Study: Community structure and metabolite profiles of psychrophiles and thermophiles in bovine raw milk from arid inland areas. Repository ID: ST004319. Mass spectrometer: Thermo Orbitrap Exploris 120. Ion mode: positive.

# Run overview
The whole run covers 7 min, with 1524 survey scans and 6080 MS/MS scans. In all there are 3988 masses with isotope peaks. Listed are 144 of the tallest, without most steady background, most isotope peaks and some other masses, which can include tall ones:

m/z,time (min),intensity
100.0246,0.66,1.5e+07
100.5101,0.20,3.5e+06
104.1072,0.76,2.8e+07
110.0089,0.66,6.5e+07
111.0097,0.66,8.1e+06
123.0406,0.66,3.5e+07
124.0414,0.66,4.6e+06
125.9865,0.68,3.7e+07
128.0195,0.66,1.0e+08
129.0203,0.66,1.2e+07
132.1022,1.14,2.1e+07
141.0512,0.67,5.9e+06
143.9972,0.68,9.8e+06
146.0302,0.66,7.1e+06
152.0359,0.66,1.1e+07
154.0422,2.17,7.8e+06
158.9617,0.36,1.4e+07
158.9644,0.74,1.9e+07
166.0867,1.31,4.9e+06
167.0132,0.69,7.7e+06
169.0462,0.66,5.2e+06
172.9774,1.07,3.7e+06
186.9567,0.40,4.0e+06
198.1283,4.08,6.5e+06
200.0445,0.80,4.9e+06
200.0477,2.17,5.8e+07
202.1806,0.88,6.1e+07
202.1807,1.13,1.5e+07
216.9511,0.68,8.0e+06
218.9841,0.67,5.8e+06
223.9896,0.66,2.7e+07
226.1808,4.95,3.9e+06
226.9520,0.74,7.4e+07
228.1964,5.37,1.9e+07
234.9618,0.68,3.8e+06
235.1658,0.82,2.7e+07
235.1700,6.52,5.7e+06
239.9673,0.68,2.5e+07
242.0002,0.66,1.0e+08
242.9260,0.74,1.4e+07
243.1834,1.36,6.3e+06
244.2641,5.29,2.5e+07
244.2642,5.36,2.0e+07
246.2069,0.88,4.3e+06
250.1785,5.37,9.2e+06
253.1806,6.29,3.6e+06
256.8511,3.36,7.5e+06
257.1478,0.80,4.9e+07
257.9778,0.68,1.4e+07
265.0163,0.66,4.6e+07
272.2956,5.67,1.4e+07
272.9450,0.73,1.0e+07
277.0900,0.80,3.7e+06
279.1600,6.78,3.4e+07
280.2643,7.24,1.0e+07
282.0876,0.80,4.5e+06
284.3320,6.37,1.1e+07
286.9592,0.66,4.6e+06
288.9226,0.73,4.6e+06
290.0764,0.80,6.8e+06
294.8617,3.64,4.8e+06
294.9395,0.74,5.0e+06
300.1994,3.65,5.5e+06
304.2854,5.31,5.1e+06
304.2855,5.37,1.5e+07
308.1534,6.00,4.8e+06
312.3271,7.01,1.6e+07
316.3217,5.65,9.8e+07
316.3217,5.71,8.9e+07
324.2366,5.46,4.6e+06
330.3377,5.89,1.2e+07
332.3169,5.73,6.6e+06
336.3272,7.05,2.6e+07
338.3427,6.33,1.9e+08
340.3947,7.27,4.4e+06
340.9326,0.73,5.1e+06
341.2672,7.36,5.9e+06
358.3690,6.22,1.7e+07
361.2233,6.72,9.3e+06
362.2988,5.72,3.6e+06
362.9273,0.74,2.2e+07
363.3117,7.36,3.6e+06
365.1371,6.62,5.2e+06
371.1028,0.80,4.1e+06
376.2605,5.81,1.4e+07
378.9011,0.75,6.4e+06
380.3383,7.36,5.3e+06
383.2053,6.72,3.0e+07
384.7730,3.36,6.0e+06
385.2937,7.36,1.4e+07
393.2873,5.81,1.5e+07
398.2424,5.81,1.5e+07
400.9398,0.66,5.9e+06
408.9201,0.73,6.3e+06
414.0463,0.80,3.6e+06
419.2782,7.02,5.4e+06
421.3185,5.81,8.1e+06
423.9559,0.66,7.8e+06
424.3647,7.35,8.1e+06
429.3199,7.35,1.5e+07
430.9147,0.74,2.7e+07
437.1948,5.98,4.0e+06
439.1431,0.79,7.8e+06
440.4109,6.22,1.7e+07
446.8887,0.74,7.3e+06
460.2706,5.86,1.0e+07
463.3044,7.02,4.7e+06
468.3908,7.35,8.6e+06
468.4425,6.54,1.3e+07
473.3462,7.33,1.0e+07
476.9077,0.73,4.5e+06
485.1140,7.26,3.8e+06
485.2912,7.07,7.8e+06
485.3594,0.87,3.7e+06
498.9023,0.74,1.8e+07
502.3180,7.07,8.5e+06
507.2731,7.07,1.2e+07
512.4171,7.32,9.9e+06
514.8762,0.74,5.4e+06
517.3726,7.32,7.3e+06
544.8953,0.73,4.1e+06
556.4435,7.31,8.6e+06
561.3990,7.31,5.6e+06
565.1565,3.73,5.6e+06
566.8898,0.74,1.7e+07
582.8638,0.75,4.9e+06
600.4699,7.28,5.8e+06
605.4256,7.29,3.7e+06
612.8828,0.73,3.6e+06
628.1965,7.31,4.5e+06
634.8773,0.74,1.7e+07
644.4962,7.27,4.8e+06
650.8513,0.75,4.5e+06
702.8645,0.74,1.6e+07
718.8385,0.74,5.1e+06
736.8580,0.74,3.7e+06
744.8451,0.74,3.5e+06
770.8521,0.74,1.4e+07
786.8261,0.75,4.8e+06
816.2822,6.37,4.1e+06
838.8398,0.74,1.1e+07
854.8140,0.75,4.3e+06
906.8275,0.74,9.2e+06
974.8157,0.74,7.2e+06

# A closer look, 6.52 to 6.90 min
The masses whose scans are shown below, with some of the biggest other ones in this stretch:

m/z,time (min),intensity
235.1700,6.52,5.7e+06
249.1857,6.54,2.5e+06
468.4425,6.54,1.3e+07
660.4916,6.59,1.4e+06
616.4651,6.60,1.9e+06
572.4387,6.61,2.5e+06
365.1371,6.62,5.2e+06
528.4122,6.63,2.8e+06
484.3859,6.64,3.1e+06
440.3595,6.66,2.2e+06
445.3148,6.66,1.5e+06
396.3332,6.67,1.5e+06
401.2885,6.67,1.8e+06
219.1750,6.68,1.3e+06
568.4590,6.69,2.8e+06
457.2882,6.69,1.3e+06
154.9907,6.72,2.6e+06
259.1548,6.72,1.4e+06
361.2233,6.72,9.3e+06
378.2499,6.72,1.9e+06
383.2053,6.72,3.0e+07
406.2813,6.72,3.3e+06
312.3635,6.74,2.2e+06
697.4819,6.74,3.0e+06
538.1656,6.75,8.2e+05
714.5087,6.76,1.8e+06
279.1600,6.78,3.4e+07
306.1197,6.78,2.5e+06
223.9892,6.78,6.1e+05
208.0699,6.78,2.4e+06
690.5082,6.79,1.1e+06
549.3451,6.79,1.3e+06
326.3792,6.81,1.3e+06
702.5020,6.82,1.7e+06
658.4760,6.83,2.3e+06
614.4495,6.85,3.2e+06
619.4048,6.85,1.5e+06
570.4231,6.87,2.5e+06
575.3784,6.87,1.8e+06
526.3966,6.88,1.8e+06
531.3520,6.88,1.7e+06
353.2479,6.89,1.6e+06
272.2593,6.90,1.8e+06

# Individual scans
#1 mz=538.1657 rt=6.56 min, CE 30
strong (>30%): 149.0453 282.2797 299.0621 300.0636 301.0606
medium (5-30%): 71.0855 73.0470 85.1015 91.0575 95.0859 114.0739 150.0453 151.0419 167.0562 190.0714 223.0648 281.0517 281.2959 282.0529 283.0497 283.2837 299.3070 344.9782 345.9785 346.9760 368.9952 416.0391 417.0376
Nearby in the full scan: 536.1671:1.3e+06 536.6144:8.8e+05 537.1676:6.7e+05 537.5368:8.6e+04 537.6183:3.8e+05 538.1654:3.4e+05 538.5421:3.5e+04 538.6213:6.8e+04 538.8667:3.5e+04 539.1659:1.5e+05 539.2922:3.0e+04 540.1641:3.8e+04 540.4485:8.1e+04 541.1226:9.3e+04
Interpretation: Fragments with one fitting formula: 149.0453 C5H9O5+, 95.0859 C7H11+, 85.1015 C6H13+, 71.0855 C5H11+. The spectrum may be mixed.

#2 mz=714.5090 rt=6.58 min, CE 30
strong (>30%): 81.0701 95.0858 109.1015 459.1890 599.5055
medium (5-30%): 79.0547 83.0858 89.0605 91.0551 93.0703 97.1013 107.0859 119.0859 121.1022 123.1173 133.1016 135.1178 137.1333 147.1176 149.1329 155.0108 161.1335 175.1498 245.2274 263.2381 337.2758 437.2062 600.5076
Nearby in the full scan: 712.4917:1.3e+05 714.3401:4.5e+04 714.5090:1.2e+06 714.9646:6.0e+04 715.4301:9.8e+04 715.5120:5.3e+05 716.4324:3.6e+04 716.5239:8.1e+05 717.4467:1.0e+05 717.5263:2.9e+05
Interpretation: The ion is C39H73NO8P+. (p = 0.96). Likely class: Glycerophospholipids.
Peaks:
79.0547: C6H7+
81.0701: C6H9+
83.0858: C6H11+
91.0551: C7H7+
93.0703: C7H9+
95.0858: C7H11+
97.1013: C7H13+
107.0859: C8H11+
109.1015: C8H13+
119.0859: C9H11+
121.1022: C9H13+
123.1173: C9H15+
133.1016: C10H13+
135.1178: C10H15+
137.1333: C10H17+
147.1176: C11H15+
149.1329: C11H17+
155.0108: C3H8O5P+
161.1335: C12H17+
245.2274: C18H29+
263.2381: C18H31O+

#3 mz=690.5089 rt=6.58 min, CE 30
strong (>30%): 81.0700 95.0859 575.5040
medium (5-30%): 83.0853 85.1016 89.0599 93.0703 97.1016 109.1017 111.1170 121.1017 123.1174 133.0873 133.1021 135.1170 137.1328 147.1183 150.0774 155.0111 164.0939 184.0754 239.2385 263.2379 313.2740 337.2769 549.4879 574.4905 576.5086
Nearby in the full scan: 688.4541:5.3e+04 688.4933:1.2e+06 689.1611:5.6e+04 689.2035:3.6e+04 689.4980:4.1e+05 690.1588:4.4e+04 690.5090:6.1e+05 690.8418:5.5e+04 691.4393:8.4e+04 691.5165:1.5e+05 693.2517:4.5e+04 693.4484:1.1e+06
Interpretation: The ion is C37H73NO8P+. (p = 0.94). Likely class: Glycerophospholipids.
Peaks:
81.0700: C6H9+
83.0853: C6H11+
85.1016: C6H13+
93.0703: C7H9+
95.0859: C7H11+
97.1016: C7H13+
109.1017: C8H13+
111.1170: C8H15+
121.1017: C9H13+
123.1174: C9H15+
133.1021: C10H13+
135.1170: C10H15+
137.1328: C10H17+
150.0774: C5H12NO4+
155.0111: C3H8O5P+
184.0754: C12H10NO+
239.2385: C16H31O+
263.2379: C18H31O+
313.2740: C19H37O3+
549.4879: C35H65O4+

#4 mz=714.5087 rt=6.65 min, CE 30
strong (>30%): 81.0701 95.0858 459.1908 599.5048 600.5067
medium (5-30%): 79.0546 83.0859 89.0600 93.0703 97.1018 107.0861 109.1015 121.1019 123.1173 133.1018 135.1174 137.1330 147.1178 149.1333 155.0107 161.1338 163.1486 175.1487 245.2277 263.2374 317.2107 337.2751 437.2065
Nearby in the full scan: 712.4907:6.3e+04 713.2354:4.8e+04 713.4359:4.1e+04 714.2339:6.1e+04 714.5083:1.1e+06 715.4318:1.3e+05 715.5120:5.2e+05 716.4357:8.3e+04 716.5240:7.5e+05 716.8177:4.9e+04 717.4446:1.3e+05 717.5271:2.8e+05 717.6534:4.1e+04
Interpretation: The ion is C39H73NO8P+. (p = 0.96). Likely class: Glycerophospholipids.
Peaks:
79.0546: C6H7+
81.0701: C6H9+
83.0859: C6H11+
93.0703: C7H9+
95.0858: C7H11+
97.1018: C7H13+
107.0861: C8H11+
109.1015: C8H13+
121.1019: C9H13+
123.1173: C9H15+
133.1018: C10H13+
135.1174: C10H15+
137.1330: C10H17+
147.1178: C11H15+
149.1333: C11H17+
155.0107: C3H8O5P+
161.1338: C12H17+
163.1486: C12H19+
175.1487: C13H19+
245.2277: C18H29+
263.2374: C18H31O+
337.2751: C21H37O3+

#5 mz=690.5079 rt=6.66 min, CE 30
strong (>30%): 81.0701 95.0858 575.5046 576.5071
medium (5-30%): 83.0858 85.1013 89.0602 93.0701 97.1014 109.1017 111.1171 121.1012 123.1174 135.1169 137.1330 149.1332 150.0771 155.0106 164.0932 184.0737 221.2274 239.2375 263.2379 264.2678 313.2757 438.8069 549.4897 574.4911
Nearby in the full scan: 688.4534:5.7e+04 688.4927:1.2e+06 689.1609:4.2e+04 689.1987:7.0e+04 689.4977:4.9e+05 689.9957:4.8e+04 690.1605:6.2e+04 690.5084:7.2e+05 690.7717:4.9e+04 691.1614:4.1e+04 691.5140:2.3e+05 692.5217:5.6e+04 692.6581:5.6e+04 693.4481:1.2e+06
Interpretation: The ion is C37H73NO8P+. (p = 1.00). Likely class: Glycerophospholipids.
Peaks:
81.0701: C6H9+
83.0858: C6H11+
85.1013: C6H13+
93.0701: C7H9+
95.0858: C7H11+
97.1014: C7H13+
109.1017: C8H13+
111.1171: C8H15+
121.1012: C9H13+
123.1174: C9H15+
135.1169: C10H15+
137.1330: C10H17+
149.1332: C11H17+
150.0771: C5H12NO4+
155.0106: C3H8O5P+
184.0737: C5H15NO4P+
221.2274: C16H29+
239.2375: C16H31O+
263.2379: C18H31O+
549.4897: C35H65O4+

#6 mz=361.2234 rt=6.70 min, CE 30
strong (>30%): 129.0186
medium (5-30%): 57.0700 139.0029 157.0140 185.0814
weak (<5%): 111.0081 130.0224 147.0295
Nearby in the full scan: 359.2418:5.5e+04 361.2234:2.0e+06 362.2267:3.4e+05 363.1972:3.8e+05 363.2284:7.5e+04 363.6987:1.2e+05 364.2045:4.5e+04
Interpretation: [M+H]+ of Tributyl citrate (C18H32O7); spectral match. CCCCOC(=O)CC(O)(CC(=O)OCCCC)C(=O)OCCCC No standard was run, so an isomer is possible.
Peaks:
57.0700: C4H9+ from *CCCC
111.0081: C5H3O3+
129.0186: C5H5O4+
157.0140: C6H5O5+
185.0814: C9H13O4+

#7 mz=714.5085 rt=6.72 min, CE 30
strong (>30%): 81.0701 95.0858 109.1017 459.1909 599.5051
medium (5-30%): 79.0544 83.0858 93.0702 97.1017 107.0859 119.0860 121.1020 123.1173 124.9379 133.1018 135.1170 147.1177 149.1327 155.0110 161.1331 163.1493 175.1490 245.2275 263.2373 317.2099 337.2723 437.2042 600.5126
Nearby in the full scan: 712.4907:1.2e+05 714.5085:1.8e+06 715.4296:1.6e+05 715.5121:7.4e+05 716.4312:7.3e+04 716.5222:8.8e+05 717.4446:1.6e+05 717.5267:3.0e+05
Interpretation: The ion is C39H73NO8P+. (p = 0.96). Likely class: Glycerophospholipids.
Peaks:
79.0544: C6H7+
81.0701: C6H9+
83.0858: C6H11+
93.0702: C7H9+
95.0858: C7H11+
97.1017: C7H13+
107.0859: C8H11+
109.1017: C8H13+
119.0860: C9H11+
121.1020: C9H13+
123.1173: C9H15+
133.1018: C10H13+
135.1170: C10H15+
147.1177: C11H15+
149.1327: C11H17+
155.0110: C3H8O5P+
161.1331: C12H17+
163.1493: C12H19+
175.1490: C13H19+
245.2275: C18H29+
263.2373: C18H31O+
600.5126: C35H71NO4P+

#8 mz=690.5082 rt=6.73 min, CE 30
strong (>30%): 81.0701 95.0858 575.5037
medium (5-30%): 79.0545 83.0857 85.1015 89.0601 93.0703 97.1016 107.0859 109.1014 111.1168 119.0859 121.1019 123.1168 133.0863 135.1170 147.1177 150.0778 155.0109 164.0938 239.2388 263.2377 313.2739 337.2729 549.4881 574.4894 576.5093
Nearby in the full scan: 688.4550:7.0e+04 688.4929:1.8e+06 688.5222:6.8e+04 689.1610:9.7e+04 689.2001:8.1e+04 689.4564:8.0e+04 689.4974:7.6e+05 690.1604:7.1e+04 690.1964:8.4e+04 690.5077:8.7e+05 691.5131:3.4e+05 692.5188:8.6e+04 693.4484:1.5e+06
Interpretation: The ion is C37H73NO8P+. (p = 0.94). Likely class: Glycerophospholipids.
Peaks:
79.0545: C6H7+
81.0701: C6H9+
83.0857: C6H11+
85.1015: C6H13+
93.0703: C7H9+
95.0858: C7H11+
97.1016: C7H13+
107.0859: C8H11+
109.1014: C8H13+
111.1168: C8H15+
119.0859: C9H11+
121.1019: C9H13+
123.1168: C9H15+
135.1170: C10H15+
147.1177: C11H15+
155.0109: C3H8O5P+
263.2377: C18H31O+
313.2739: C19H37O3+
549.4881: C35H65O4+

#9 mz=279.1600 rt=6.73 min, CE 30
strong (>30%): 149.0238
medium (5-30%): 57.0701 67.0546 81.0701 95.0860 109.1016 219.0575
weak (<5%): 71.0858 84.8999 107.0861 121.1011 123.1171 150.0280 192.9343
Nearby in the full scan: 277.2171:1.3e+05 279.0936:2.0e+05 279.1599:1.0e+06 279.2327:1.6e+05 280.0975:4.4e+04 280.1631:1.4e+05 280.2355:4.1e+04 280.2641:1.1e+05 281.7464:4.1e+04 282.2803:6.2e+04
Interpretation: [M+H]+ of C16H22O4. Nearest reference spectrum Dibutyl phthalate, CCCCOC(=O)c1ccccc1C(=O)OCCCC; the fit is partial, so an isomer is as likely. Alternative with the same formula: Diisobutyl phthalate (CC(C)COC(=O)c1ccccc1C(=O)OCC(C)C). Class: Benzenoids / Benzene and substituted derivatives.
Peaks:
57.0701: C4H9+
67.0546: C5H7+
81.0701: C6H9+
95.0860: C7H11+
109.1016: C8H13+
121.1011: C9H13+
123.1171: C9H15+
149.0238: C8H5O3+

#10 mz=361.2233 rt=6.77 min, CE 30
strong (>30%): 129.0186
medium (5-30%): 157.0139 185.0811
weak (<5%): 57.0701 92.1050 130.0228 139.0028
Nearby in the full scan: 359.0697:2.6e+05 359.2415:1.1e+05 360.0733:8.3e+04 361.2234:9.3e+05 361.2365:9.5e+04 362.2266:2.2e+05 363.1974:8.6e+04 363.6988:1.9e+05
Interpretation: Putatively Tributyl citrate (C18H32O7, [M+H]+): CCCCOC(=O)CC(O)(CC(=O)OCCCC)C(=O)OCCCC. Compound class: Carboxylic acids and derivatives.
Peaks:
57.0701: C4H9+ from *CCCC
129.0186: C5H5O4+
157.0139: C6H5O5+
185.0811: C9H13O4+

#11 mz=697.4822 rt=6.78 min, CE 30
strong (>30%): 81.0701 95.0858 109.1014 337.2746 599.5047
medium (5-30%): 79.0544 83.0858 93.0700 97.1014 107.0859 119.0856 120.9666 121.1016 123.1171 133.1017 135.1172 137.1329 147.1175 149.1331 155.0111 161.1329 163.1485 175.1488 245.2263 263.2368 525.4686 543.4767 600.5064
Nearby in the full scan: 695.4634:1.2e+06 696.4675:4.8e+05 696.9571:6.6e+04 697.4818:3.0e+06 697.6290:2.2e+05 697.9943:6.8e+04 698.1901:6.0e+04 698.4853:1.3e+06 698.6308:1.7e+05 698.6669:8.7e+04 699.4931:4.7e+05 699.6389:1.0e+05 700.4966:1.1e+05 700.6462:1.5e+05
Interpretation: Tentatively the lipid PA 36:4 (C39H69O8P, [M+H]+). (p = 0.56).
Peaks:
79.0544: C6H7+
81.0701: C6H9+
83.0858: C6H11+
93.0700: C7H9+
95.0858: C7H11+
97.1014: C7H13+
107.0859: C8H11+
109.1014: C8H13+
119.0856: C9H11+
121.1016: C9H13+
123.1171: C9H15+
133.1017: C10H13+
135.1172: C10H15+
137.1329: C10H17+
147.1175: C11H15+
149.1331: C11H17+
155.0111: C3H8O5P+
161.1329: C12H17+
163.1485: C12H19+
175.1488: C13H19+
245.2263: C18H29+
263.2368: C18H31O+
337.2746: C21H37O3+
525.4686: C36H61O2+
599.5047: C39H67O4+ loss of H3PO4

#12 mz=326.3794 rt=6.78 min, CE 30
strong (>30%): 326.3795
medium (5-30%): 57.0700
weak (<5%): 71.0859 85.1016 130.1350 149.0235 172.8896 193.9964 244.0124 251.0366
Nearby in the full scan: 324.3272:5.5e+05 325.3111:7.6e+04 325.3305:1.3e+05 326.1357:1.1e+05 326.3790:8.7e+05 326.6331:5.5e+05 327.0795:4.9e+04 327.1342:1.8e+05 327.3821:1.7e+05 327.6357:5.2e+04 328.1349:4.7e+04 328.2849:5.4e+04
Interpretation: Ion formula probably C22H48N+. (p = 0.73) Likely class: Organonitrogen compounds. The spectrum may be mixed.
Peaks:
57.0700: C4H9+
71.0859: C5H11+
85.1016: C6H13+
326.3795: precursor

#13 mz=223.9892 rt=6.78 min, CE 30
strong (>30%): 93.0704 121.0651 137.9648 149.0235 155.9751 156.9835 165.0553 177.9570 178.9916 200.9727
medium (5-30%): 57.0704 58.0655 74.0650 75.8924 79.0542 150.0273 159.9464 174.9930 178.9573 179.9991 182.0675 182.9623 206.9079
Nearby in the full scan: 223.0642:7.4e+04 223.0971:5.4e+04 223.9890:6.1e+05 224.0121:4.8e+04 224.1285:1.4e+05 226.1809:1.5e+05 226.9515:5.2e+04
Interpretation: Reads as inorganic or metal-containing ion. (p = 0.80)

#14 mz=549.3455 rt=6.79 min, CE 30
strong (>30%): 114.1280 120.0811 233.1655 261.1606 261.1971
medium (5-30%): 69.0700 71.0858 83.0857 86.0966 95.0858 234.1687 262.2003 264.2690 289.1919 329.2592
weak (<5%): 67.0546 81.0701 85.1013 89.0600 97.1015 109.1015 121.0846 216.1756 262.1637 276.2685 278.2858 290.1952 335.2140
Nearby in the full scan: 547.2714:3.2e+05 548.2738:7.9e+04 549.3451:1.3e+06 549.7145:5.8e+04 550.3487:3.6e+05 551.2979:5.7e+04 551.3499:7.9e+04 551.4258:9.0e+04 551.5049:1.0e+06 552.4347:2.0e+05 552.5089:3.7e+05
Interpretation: Likely formula C32H44N4O4 ([M+H]+, ion C32H45N4O4+). (p = 0.90). Likely class: Carboxylic acids and derivatives.
Peaks:
69.0700: C5H9+
71.0858: C5H11+
81.0701: C6H9+
83.0857: C6H11+
86.0966: C5H12N+
95.0858: C7H11+
97.1015: C7H13+
114.1280: C7H16N+
120.0811: C8H10N+
233.1655: C14H21N2O+
261.1606: C15H21N2O2+
261.1971: C16H25N2O+
264.2690: C18H34N+
278.2858: C19H36N+
289.1919: C17H25N2O2+
329.2592: C21H33N2O+

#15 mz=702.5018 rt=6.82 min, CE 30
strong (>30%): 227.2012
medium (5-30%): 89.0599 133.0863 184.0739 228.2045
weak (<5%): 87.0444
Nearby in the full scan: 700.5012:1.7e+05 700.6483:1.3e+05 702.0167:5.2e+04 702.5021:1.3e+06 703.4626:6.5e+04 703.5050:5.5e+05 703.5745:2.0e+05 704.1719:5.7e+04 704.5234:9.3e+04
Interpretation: [M+NH4]+ of C34H68O13; probably CCCCCCCCCCCC(=O)OCCOCCOCCOCCOCCOCCOCCOCCOCCOCCOCCO or a near isomer. (p = 0.74). Likely class: Fatty Acyls.
Peaks:
89.0599: C4H9O2+
133.0863: C6H13O3+
227.2012: C14H27O2+

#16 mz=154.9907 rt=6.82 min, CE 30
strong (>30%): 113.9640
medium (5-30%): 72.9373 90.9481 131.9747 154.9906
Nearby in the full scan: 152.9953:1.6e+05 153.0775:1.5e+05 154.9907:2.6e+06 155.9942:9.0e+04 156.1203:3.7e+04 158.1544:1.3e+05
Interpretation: Reads as inorganic or metal-containing ion. (p = 0.80)

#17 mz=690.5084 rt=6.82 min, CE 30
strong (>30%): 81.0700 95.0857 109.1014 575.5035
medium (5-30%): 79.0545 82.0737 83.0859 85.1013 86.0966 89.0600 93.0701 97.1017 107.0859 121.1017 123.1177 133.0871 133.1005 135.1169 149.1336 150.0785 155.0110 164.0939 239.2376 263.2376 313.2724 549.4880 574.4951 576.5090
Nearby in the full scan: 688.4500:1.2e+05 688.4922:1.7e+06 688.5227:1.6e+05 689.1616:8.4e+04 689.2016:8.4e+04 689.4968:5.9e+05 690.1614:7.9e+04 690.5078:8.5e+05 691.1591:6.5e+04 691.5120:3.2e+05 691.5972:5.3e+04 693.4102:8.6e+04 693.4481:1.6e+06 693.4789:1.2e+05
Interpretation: The ion is C37H73NO8P+. (p = 0.94). Likely class: Glycerophospholipids.
Peaks:
79.0545: C6H7+
81.0700: C6H9+
83.0859: C6H11+
85.1013: C6H13+
93.0701: C7H9+
95.0857: C7H11+
97.1017: C7H13+
107.0859: C8H11+
109.1014: C8H13+
121.1017: C9H13+
123.1177: C9H15+
133.1005: C10H13+
135.1169: C10H15+
149.1336: C11H17+
155.0110: C3H8O5P+
239.2376: C16H31O+
263.2376: C18H31O+
549.4880: C35H65O4+

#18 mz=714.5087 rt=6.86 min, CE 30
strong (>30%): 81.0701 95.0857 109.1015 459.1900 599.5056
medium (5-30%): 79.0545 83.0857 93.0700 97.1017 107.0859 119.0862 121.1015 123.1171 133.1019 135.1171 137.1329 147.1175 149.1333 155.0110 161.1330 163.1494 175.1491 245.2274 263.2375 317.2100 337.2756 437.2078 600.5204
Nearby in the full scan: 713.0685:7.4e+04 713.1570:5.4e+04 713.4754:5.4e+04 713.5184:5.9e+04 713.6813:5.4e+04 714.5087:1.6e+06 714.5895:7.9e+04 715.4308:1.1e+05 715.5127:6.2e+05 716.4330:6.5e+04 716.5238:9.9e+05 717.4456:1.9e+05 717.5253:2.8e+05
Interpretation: The ion is C39H73NO8P+. (p = 0.96). Likely class: Glycerophospholipids.
Peaks:
79.0545: C6H7+
81.0701: C6H9+
83.0857: C6H11+
93.0700: C7H9+
95.0857: C7H11+
97.1017: C7H13+
107.0859: C8H11+
109.1015: C8H13+
119.0862: C9H11+
121.1015: C9H13+
123.1171: C9H15+
133.1019: C10H13+
135.1171: C10H15+
137.1329: C10H17+
147.1175: C11H15+
149.1333: C11H17+
155.0110: C3H8O5P+
161.1330: C12H17+
163.1494: C12H19+
175.1491: C13H19+
245.2274: C18H29+
263.2375: C18H31O+
337.2756: C21H37O3+

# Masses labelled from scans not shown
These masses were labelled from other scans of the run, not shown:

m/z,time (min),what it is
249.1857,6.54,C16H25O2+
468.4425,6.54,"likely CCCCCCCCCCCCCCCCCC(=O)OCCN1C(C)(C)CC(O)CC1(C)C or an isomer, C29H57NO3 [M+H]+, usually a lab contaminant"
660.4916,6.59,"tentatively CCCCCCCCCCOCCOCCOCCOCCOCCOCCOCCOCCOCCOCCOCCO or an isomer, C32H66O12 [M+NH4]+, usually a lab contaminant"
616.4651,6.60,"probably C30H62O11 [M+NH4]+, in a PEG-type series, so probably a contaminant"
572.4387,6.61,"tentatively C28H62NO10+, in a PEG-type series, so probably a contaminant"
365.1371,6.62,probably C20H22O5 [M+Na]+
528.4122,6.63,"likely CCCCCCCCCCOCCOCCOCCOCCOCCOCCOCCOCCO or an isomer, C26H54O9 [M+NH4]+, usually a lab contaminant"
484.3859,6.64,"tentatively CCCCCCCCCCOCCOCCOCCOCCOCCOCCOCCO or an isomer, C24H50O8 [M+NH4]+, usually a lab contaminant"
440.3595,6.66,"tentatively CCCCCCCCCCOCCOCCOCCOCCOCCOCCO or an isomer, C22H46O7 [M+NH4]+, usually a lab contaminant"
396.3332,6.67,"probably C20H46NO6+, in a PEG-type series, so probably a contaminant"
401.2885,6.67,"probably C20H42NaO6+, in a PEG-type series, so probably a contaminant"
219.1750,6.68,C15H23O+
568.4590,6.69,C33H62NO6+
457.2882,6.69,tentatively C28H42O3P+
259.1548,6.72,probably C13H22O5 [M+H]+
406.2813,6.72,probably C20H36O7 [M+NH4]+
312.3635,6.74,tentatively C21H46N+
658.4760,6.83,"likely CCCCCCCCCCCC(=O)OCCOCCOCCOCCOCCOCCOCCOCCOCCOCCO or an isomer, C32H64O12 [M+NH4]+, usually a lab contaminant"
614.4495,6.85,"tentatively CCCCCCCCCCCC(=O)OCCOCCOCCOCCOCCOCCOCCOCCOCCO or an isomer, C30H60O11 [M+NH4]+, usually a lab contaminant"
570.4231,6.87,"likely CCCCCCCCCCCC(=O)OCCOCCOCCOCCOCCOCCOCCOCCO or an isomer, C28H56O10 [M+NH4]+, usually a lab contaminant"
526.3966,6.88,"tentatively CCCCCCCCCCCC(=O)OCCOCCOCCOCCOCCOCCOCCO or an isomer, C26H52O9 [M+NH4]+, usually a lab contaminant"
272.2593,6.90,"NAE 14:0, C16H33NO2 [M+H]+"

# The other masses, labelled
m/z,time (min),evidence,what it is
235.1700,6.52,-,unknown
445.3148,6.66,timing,"probably [M+Na]+ of the molecule that gives 440.3595 (tentatively CCCCCCCCCCOCCOCCOCCOCCOCCOCCO or an isomer), usually a lab contaminant"
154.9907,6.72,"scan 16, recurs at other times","probably an inorganic or metal-containing ion (perhaps background, or a peak's tail)"
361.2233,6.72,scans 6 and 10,"putatively Tributyl citrate, C18H32O7 [M+H]+, usually a lab contaminant"
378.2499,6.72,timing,"probably [M+NH4]+ of the molecule that gives 361.2233 (putatively Tributyl citrate), usually a lab contaminant"
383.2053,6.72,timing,"probably [M+Na]+ of the molecule that gives 361.2233 (putatively Tributyl citrate), usually a lab contaminant"
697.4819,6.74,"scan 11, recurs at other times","tentatively PA 36:4, C39H69O8P [M+H]+ (perhaps background, or a peak's tail)"
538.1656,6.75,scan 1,unknown
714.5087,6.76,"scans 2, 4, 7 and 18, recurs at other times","C39H73NO8P+ (perhaps background, or a peak's tail)"
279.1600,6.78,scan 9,"tentatively Dibutyl phthalate or an isomer, C16H22O4 [M+H]+, usually a lab contaminant"
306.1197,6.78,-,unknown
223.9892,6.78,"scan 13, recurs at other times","probably an inorganic or metal-containing ion (perhaps background, or a peak's tail)"
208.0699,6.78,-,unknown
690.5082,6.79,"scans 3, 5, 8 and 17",C37H73NO8P+
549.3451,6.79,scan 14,probably C32H44N4O4 [M+H]+
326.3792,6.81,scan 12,tentatively C22H48N+ (the spectrum may be mixed)
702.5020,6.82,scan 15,"likely CCCCCCCCCCCC(=O)OCCOCCOCCOCCOCCOCCOCCOCCOCCOCCOCCO or an isomer, C34H68O13 [M+NH4]+, usually a lab contaminant"
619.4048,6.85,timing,"probably [M+Na]+ of the molecule that gives 614.4495 (tentatively CCCCCCCCCCCC(=O)OCCOCCOCCOCCOCCOCCOCCOCCOCCO or an isomer), usually a lab contaminant"
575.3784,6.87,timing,"probably [M+Na]+ of the molecule that gives 570.4231 (likely CCCCCCCCCCCC(=O)OCCOCCOCCOCCOCCOCCOCCOCCO or an isomer), usually a lab contaminant"
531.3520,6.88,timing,"probably [M+Na]+ of the molecule that gives 526.3966 (tentatively CCCCCCCCCCCC(=O)OCCOCCOCCOCCOCCOCCOCCO or an isomer), usually a lab contaminant"
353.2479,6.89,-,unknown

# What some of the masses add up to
- At 6.66 min, 2 masses probably come from one molecule, tentatively CCCCCCCCCCOCCOCCOCCOCCOCCOCCO or an isomer (C22H46O7), usually a lab contaminant: 440.3595 [M+NH4]+ and 445.3148 [M+Na]+.
- At 6.72 min, 3 masses probably come from one molecule, putatively Tributyl citrate (C18H32O7), usually a lab contaminant: 361.2233 [M+H]+, 383.2053 [M+Na]+ and 378.2499 [M+NH4]+.
- At 6.85 min, 2 masses probably come from one molecule, tentatively CCCCCCCCCCCC(=O)OCCOCCOCCOCCOCCOCCOCCOCCOCCO or an isomer (C30H60O11), usually a lab contaminant: 614.4495 [M+NH4]+ and 619.4048 [M+Na]+.
- At 6.87 min, 2 masses probably come from one molecule, likely CCCCCCCCCCCC(=O)OCCOCCOCCOCCOCCOCCOCCOCCO or an isomer (C28H56O10), usually a lab contaminant: 570.4231 [M+NH4]+ and 575.3784 [M+Na]+.
- At 6.88 min, 2 masses probably come from one molecule, tentatively CCCCCCCCCCCC(=O)OCCOCCOCCOCCOCCOCCOCCO or an isomer (C26H52O9), usually a lab contaminant: 526.3966 [M+NH4]+ and 531.3520 [M+Na]+.